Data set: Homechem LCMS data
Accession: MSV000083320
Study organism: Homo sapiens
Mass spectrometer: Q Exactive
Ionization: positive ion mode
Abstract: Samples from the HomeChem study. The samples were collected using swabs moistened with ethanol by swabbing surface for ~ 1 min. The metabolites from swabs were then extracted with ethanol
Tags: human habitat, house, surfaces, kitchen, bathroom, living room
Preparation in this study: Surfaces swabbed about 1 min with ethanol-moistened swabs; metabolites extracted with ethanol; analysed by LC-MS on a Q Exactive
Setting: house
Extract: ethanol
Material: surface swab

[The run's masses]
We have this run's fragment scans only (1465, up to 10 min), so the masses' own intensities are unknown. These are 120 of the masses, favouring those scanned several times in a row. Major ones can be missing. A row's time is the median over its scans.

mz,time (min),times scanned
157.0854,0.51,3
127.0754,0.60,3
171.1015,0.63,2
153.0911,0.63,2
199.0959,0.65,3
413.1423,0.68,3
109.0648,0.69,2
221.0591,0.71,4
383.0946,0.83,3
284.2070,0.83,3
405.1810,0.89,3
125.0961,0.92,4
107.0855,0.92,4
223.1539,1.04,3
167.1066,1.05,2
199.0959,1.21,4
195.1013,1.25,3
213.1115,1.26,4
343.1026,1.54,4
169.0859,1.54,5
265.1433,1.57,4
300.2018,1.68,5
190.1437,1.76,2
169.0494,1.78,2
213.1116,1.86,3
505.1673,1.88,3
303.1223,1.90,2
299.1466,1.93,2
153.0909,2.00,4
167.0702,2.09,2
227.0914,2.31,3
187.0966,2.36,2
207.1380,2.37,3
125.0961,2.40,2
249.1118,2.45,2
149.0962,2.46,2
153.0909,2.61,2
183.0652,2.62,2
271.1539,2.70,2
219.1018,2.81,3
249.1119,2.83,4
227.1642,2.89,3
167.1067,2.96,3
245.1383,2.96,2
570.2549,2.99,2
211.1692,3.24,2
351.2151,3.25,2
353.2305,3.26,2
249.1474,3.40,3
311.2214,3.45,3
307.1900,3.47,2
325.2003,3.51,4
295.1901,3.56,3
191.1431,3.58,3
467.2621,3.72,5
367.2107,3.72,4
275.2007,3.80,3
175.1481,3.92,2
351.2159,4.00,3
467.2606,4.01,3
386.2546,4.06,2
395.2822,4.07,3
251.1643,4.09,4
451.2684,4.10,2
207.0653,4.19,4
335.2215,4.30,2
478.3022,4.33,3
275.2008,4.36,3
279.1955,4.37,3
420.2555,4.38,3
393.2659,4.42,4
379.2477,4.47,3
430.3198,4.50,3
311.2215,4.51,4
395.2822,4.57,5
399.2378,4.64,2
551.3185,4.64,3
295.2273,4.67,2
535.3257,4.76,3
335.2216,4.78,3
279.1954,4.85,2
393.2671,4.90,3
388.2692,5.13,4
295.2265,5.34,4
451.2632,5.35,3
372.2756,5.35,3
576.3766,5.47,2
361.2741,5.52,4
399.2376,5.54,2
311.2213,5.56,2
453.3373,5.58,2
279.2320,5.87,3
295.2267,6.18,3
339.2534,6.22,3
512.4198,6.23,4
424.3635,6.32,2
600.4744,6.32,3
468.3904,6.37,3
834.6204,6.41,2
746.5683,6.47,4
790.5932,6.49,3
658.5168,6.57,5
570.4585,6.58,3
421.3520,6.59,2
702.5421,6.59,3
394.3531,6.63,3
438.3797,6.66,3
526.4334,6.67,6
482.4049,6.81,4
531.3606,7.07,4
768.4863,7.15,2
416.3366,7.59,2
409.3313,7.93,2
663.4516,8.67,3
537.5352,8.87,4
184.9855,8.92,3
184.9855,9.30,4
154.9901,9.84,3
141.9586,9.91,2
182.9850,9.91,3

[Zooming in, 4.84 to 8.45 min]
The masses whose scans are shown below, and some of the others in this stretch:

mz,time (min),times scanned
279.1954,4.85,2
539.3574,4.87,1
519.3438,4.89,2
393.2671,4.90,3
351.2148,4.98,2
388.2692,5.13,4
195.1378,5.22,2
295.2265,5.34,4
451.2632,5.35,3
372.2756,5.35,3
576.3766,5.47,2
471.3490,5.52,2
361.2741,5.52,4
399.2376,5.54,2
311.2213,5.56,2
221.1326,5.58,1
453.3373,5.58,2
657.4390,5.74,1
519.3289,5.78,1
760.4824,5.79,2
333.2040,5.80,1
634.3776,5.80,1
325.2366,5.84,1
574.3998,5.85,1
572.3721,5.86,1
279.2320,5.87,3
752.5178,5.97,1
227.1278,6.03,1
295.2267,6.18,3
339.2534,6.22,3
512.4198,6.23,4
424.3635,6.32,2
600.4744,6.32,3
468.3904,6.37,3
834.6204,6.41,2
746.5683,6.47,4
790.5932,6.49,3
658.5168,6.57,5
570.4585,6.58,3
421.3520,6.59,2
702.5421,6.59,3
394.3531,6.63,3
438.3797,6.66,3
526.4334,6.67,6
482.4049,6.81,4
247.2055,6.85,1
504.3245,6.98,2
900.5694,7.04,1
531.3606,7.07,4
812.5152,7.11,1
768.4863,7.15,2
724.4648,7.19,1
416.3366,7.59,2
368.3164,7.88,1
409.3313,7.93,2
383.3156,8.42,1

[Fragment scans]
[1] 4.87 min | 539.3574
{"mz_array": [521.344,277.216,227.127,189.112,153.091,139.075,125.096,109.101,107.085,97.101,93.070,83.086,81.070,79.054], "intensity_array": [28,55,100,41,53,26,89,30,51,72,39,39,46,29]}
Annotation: Ion formula probably C30H51O8+.
Peak formulas, by exact mass:
- 277.216: C18H29O2+
- 227.127: C12H19O4+
- 189.112: C9H17O4+
- 153.091: C9H13O2+
- 139.075: C8H11O2+
- 109.101: C8H13+
- 107.085: C8H11+
- 97.101: C7H13+
- 93.070: C7H9+
- 83.086: C6H11+
- 81.070: C6H9+
- 79.054: C6H7+

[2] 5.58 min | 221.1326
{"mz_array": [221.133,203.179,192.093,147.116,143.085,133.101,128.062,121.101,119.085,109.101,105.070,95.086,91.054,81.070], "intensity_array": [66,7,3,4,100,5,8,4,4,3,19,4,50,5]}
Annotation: Ion formula probably C17H17+.
Peak formulas, by exact mass:
- 221.133: C17H17+ (precursor)
- 143.085: C11H11+ (C6H6 lost)
- 119.085: C9H11+ (C8H6 lost)
- 105.070: C8H9+ (C9H8 lost)
- 95.086: C7H11+ (C10H6 lost)
- 91.054: C7H7+ (C10H10 lost)
- 81.070: C6H9+ (C11H8 lost)

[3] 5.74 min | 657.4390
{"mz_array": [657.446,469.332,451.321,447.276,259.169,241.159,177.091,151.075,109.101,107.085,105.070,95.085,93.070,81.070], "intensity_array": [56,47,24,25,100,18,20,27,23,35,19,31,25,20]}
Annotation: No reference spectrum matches. Ranked ion formulas (unconfirmed): C39H61O8+ 0.49; C38H62N2O5P+ 0.24. Small ions: 109.101 C8H13+, 107.085 C8H11+, 105.070 C8H9+, 95.085 C7H11+, 93.070 C7H9+, 81.070 C6H9+.

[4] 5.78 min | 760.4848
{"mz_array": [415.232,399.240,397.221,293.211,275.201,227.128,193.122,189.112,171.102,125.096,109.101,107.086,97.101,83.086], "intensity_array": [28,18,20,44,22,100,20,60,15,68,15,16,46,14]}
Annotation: Likely formula C39H66O13 ([M+NH4]+, ion C39H70NO13+).
Peak formulas, by exact mass:
- 415.232: C21H35O8+
- 397.221: C21H33O7+
- 293.211: C18H29O3+
- 275.201: C18H27O2+
- 227.128: C12H19O4+
- 193.122: C12H17O2+
- 189.112: C9H17O4+
- 171.102: C9H15O3+
- 109.101: C8H13+
- 107.086: C8H11+
- 97.101: C7H13+
- 83.086: C6H11+

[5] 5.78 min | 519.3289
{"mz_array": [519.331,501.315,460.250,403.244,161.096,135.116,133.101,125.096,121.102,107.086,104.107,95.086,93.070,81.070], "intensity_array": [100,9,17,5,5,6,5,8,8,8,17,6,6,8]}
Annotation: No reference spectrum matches. No confident formula. Small ions: 135.116 C10H15+, 107.086 C8H11+, 104.107 C5H14NO+, 95.086 C7H11+, 93.070 C7H9+, 81.070 C6H9+.

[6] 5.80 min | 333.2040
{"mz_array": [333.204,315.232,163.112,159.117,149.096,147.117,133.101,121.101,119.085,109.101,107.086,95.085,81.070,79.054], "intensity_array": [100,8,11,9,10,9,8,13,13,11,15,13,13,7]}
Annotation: Ion formula probably C18H30NaO4+.
Peak formulas, by exact mass:
- 333.204: C18H30NaO4+ (precursor)
- 163.112: C11H15O+ (C7H15NaO3 lost)
- 159.117: C12H15+
- 149.096: C10H13O+ (C8H17NaO3 lost)
- 147.117: C11H15+ (C7H15NaO4 lost)
- 119.085: C9H11+
- 109.101: C8H13+
- 107.086: C8H11+
- 95.085: C7H11+
- 81.070: C6H9+
- 79.054: C6H7+

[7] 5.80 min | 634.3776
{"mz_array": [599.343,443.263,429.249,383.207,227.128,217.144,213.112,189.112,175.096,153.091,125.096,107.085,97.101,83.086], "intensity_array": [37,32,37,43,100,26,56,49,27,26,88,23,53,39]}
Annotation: Likely formula C31H52O12 ([M+NH4]+, ion C31H56NO12+).
Peak formulas, by exact mass:
- 599.343: C31H51O11+ (H2O + NH3 lost)
- 443.263: C23H39O8+ (C8H17NO4 lost)
- 429.249: C22H37O8+
- 383.207: C20H31O7+
- 227.128: C12H19O4+
- 217.144: C11H21O4+
- 213.112: C11H17O4+
- 189.112: C9H17O4+
- 175.096: C8H15O4+
- 153.091: C9H13O2+
- 107.085: C8H11+
- 97.101: C7H13+
- 83.086: C6H11+

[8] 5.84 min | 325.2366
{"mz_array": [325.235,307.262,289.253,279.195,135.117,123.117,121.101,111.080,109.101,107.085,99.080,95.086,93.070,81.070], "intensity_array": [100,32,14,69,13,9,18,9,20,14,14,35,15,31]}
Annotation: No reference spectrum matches. No confident formula. Losses from the precursor: C2H6O to 279.195. Small ions: 135.117 C10H15+, 123.117 C9H15+, 109.101 C8H13+, 107.085 C8H11+, 99.080 C6H11O+, 95.086 C7H11+, 93.070 C7H9+, 81.070 C6H9+.

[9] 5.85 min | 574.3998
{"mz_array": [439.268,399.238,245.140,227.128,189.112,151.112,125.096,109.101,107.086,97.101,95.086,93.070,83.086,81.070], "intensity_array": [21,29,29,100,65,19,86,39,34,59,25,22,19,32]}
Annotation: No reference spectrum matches. Ranked ion formulas (unconfirmed): C32H58NNaO4P+ 0.08. Small ions: 151.112 C10H15O+, 109.101 C8H13+, 107.086 C8H11+, 97.101 C7H13+, 95.086 C7H11+, 93.070 C7H9+, 83.086 C6H11+, 81.070 C6H9+.

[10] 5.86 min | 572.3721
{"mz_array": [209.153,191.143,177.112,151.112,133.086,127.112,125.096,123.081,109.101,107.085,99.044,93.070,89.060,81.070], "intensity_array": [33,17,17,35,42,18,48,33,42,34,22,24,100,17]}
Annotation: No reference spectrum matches. Ranked ion formulas (unconfirmed): C30H55NO7P+ 0.50. Small ions: 151.112 C10H15O+, 127.112 C8H15O+, 109.101 C8H13+, 107.085 C8H11+, 99.044 C5H7O2+, 93.070 C7H9+, 89.060 C4H9O2+, 81.070 C6H9+.

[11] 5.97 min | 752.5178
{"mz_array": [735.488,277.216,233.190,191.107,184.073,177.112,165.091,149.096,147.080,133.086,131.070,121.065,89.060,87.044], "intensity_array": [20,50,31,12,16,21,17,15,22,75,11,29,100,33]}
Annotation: Likely formula C38H70O13 ([M+NH4]+, ion C38H74NO13+).
Peak formulas, by exact mass:
- 735.488: C38H71O13+ (NH3 lost)
- 277.216: C18H29O2+
- 233.190: C16H25O+
- 191.107: C12H15O2+
- 177.112: C8H17O4+
- 165.091: C10H13O2+
- 149.096: C10H13O+
- 147.080: C10H11O+
- 131.070: C6H11O3+
- 121.065: C8H9O+
- 89.060: C4H9O2+
- 87.044: C4H7O2+
Possible structures for C38H70O13 [M+NH4]+ (probability):
- 0.48 CC(C)(C)CC(C)(C)c1ccc(OCCOCCOCCOCCOCCOCCOCCOCCOCCOCCOCCOCCO)cc1
- 0.12 CCCCCCCCc1ccc(OCCOCCOCCOCCOCCOCCOCCOCCOCCOCCOCCOCCO)cc1
- 0.40 not listed

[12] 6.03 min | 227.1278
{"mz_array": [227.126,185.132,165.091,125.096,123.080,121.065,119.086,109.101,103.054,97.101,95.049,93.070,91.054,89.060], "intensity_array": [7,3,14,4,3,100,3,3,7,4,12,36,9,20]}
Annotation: [M+H]+ of C12H18O4; best candidate, uncertain: 2-[2-(2-phenoxyethoxy)ethoxy]ethanol, OCCOCCOCCOc1ccccc1.
Peak formulas, by exact mass:
- 227.126: C12H19O4+ (precursor)
- 165.091: C10H13O2+ (C2H6O2 lost)
- 121.065: C8H9O+ (C4H10O3 lost)
- 103.054: C8H7+
- 97.101: C7H13+ (C5H6O4 lost)
- 95.049: C6H7O+ (C6H12O3 lost)
- 93.070: C7H9+ (C5H10O4 lost)
- 91.054: C7H7+ (C5H12O4 lost)
- 89.060: C4H9O2+ (C8H10O2 lost)
Possible structures for C12H18O4 [M+H]+ (probability):
- 0.64 2-[2-(2-phenoxyethoxy)ethoxy]ethanol, OCCOCCOCCOc1ccccc1
- 0.36 not listed

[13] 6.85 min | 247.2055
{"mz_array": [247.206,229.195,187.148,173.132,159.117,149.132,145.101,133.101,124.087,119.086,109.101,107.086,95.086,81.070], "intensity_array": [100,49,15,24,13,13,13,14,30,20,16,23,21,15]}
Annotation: Ion formula C17H27O+; adduct and structure open.
Peak formulas, by exact mass:
- 247.206: C17H27O+ (precursor)
- 229.195: C17H25+ (H2O lost)
- 187.148: C14H19+ (C3H8O lost)
- 173.132: C13H17+ (C4H10O lost)
- 159.117: C12H15+ (C5H12O lost)
- 149.132: C11H17+ (C6H10O lost)
- 145.101: C11H13+ (C6H14O lost)
- 119.086: C9H11+ (C8H16O lost)
- 109.101: C8H13+ (C9H14O lost)
- 107.086: C8H11+ (C9H16O lost)
- 95.086: C7H11+ (C10H16O lost)
- 81.070: C6H9+ (C11H18O lost)

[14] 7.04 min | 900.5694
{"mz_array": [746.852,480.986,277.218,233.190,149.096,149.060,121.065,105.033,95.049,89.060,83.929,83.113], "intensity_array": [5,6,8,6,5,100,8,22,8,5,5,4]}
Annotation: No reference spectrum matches. No confident formula. Small ions: 149.096 C10H13O+, 95.049 C6H7O+, 89.060 C4H9O2+.

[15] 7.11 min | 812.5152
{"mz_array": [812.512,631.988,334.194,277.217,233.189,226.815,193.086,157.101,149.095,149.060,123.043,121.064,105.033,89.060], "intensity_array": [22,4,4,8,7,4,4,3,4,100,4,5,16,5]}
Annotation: [M+NH4]+ of C43H70O13; best candidate, uncertain: CCCCCCCCc1ccc(OCCOCCOCCOCCOCCOCCOCCOCCOCCOCCOCCOC(=O)c2ccccc2)cc1.
Peak formulas, by exact mass:
- 812.512: C43H74NO13+ (precursor)
- 277.217: C18H29O2+
- 233.189: C16H25O+
- 193.086: C11H13O3+
- 149.060: C9H9O2+
- 121.064: C8H9O+
- 105.033: C7H5O+
- 89.060: C4H9O2+
Possible structures for C43H70O13 [M+NH4]+ (probability):
- 0.59 CCCCCCCCc1ccc(OCCOCCOCCOCCOCCOCCOCCOCCOCCOCCOCCOC(=O)c2ccccc2)cc1
- 0.03 CC(C)(C)CC(C)(C)c1ccc(OCCOCCOCCOCCOCCOCCOCCOCCOCCOCCOCCOC(=O)c2ccccc2)cc1 (in silico)
- 0.38 not listed

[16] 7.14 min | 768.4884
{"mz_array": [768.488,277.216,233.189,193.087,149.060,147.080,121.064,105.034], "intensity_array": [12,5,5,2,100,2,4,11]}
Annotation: Likely formula C41H66O12 ([M+NH4]+, ion C41H70NO12+).
Peak formulas, by exact mass:
- 768.488: C41H70NO12+ (precursor)
- 277.216: C18H29O2+
- 233.189: C16H25O+
- 149.060: C9H9O2+
- 105.034: C7H5O+
Possible structures for C41H66O12 [M+NH4]+ (probability):
- 0.46 CCCCCCCCc1ccc(OCCOCCOCCOCCOCCOCCOCCOCCOCCOCCOC(=O)c2ccccc2)cc1
- 0.07 CC(C)(C)CC(C)(C)c1ccc(OCCOCCOCCOCCOCCOCCOCCOCCOCCOCCOC(=O)c2ccccc2)cc1 (in silico)
- 0.47 not listed

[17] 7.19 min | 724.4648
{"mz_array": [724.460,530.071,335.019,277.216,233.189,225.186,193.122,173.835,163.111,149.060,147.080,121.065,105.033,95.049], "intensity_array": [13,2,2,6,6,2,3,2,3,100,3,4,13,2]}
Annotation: Likely formula C39H62O11 ([M+NH4]+, ion C39H66NO11+).
Peak formulas, by exact mass:
- 724.460: C39H66NO11+ (precursor)
- 277.216: C18H29O2+
- 233.189: C16H25O+
- 149.060: C9H9O2+
- 121.065: C8H9O+
- 105.033: C7H5O+
Possible structures for C39H62O11 [M+NH4]+ (probability):
- 0.43 CCCCCCCCc1ccc(OCCOCCOCCOCCOCCOCCOCCOCCOCCOC(=O)c2ccccc2)cc1
- 0.08 CC(C)(C)CC(C)(C)c1ccc(OCCOCCOCCOCCOCCOCCOCCOCCOCCOC(=O)c2ccccc2)cc1 (in silico)
- 0.49 not listed

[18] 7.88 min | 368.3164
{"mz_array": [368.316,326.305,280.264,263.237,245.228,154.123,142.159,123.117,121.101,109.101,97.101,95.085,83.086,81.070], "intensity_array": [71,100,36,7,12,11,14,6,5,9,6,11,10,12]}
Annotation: Ion formula probably C22H42NO3+.
Peak formulas, by exact mass:
- 368.316: C22H42NO3+ (precursor)
- 326.305: C20H40NO2+ (C2H2O lost)
- 280.264: C18H34NO+ (C4H8O2 lost)
- 263.237: C18H31O+ (C4H11NO2 lost)
- 154.123: C9H16NO+
- 142.159: C9H20N+
- 123.117: C9H15+
- 109.101: C8H13+
- 97.101: C7H13+
- 95.085: C7H11+
- 83.086: C6H11+
- 81.070: C6H9+

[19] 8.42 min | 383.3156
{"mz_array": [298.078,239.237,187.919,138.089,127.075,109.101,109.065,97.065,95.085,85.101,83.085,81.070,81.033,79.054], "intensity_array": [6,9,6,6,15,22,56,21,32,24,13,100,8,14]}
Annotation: Ion formula probably C23H43O4+.
Peak formulas, by exact mass:
- 239.237: C16H31O+ (C7H12O3 lost)
- 127.075: C7H11O2+
- 109.101: C8H13+
- 109.065: C7H9O+
- 97.065: C6H9O+
- 95.085: C7H11+
- 85.101: C6H13+
- 83.085: C6H11+
- 81.070: C6H9+
- 81.033: C5H5O+
- 79.054: C6H7+

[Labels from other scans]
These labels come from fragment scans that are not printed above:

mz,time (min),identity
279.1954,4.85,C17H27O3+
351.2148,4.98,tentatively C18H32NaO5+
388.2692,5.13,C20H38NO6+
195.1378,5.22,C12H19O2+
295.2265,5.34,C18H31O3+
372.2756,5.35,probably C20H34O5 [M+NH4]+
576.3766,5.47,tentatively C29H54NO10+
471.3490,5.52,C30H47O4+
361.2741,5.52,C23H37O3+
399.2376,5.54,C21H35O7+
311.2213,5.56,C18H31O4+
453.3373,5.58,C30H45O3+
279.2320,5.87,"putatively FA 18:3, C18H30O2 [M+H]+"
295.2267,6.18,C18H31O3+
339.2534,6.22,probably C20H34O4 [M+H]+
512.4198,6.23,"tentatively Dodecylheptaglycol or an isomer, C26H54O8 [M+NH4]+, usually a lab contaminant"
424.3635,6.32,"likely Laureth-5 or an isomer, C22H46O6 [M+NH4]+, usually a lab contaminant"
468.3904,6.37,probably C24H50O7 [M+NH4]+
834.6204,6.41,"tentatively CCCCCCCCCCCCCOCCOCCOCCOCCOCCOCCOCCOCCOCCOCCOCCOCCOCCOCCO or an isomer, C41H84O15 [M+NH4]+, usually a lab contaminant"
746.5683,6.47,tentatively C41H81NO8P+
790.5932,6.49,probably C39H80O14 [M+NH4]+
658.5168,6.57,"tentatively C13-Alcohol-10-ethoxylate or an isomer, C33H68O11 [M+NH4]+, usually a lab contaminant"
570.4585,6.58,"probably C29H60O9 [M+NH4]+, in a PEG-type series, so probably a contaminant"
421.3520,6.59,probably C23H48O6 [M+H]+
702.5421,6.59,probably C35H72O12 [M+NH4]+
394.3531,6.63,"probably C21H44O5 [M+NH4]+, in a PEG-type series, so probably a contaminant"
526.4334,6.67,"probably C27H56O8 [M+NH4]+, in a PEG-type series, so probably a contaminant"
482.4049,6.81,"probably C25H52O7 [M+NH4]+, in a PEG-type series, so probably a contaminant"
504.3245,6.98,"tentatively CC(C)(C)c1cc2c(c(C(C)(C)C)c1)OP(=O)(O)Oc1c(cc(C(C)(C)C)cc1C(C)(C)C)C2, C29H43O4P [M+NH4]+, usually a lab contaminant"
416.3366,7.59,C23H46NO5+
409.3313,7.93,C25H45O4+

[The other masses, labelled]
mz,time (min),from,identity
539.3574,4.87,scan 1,tentatively C30H51O8+
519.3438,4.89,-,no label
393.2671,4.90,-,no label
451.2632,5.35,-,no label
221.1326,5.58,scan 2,tentatively C17H17+
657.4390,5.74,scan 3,no label
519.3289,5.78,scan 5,no label
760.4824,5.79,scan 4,probably C39H66O13 [M+NH4]+
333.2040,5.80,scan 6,tentatively C18H30NaO4+
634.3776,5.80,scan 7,probably C31H52O12 [M+NH4]+
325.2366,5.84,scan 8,no label
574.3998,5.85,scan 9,no label
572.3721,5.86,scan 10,no label
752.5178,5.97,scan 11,"probably C38H70O13 [M+NH4]+, in a PEG-type series, so probably a contaminant"
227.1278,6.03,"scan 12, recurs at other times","tentatively 2-[2-(2-phenoxyethoxy)ethoxy]ethanol, C12H18O4 [M+H]+, usually a lab contaminant (perhaps background, or a peak's tail)"
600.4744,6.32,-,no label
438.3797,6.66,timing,probably [M+NH4]+ of the molecule that gives 421.3520 (C23H48O6)
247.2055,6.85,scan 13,C17H27O+
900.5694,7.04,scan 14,no label
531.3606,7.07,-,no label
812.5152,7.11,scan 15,"tentatively CCCCCCCCc1ccc(OCCOCCOCCOCCOCCOCCOCCOCCOCCOCCOCCOC(=O)c2ccccc2)cc1, C43H70O13 [M+NH4]+, usually a lab contaminant"
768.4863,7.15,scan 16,probably C41H66O12 [M+NH4]+
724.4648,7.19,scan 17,probably C39H62O11 [M+NH4]+
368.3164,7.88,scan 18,tentatively C22H42NO3+
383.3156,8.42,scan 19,tentatively C23H43O4+

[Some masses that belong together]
- At 6.59 min, 2 masses probably come from one molecule, C23H48O6: 421.3520 [M+H]+ and 438.3797 [M+NH4]+.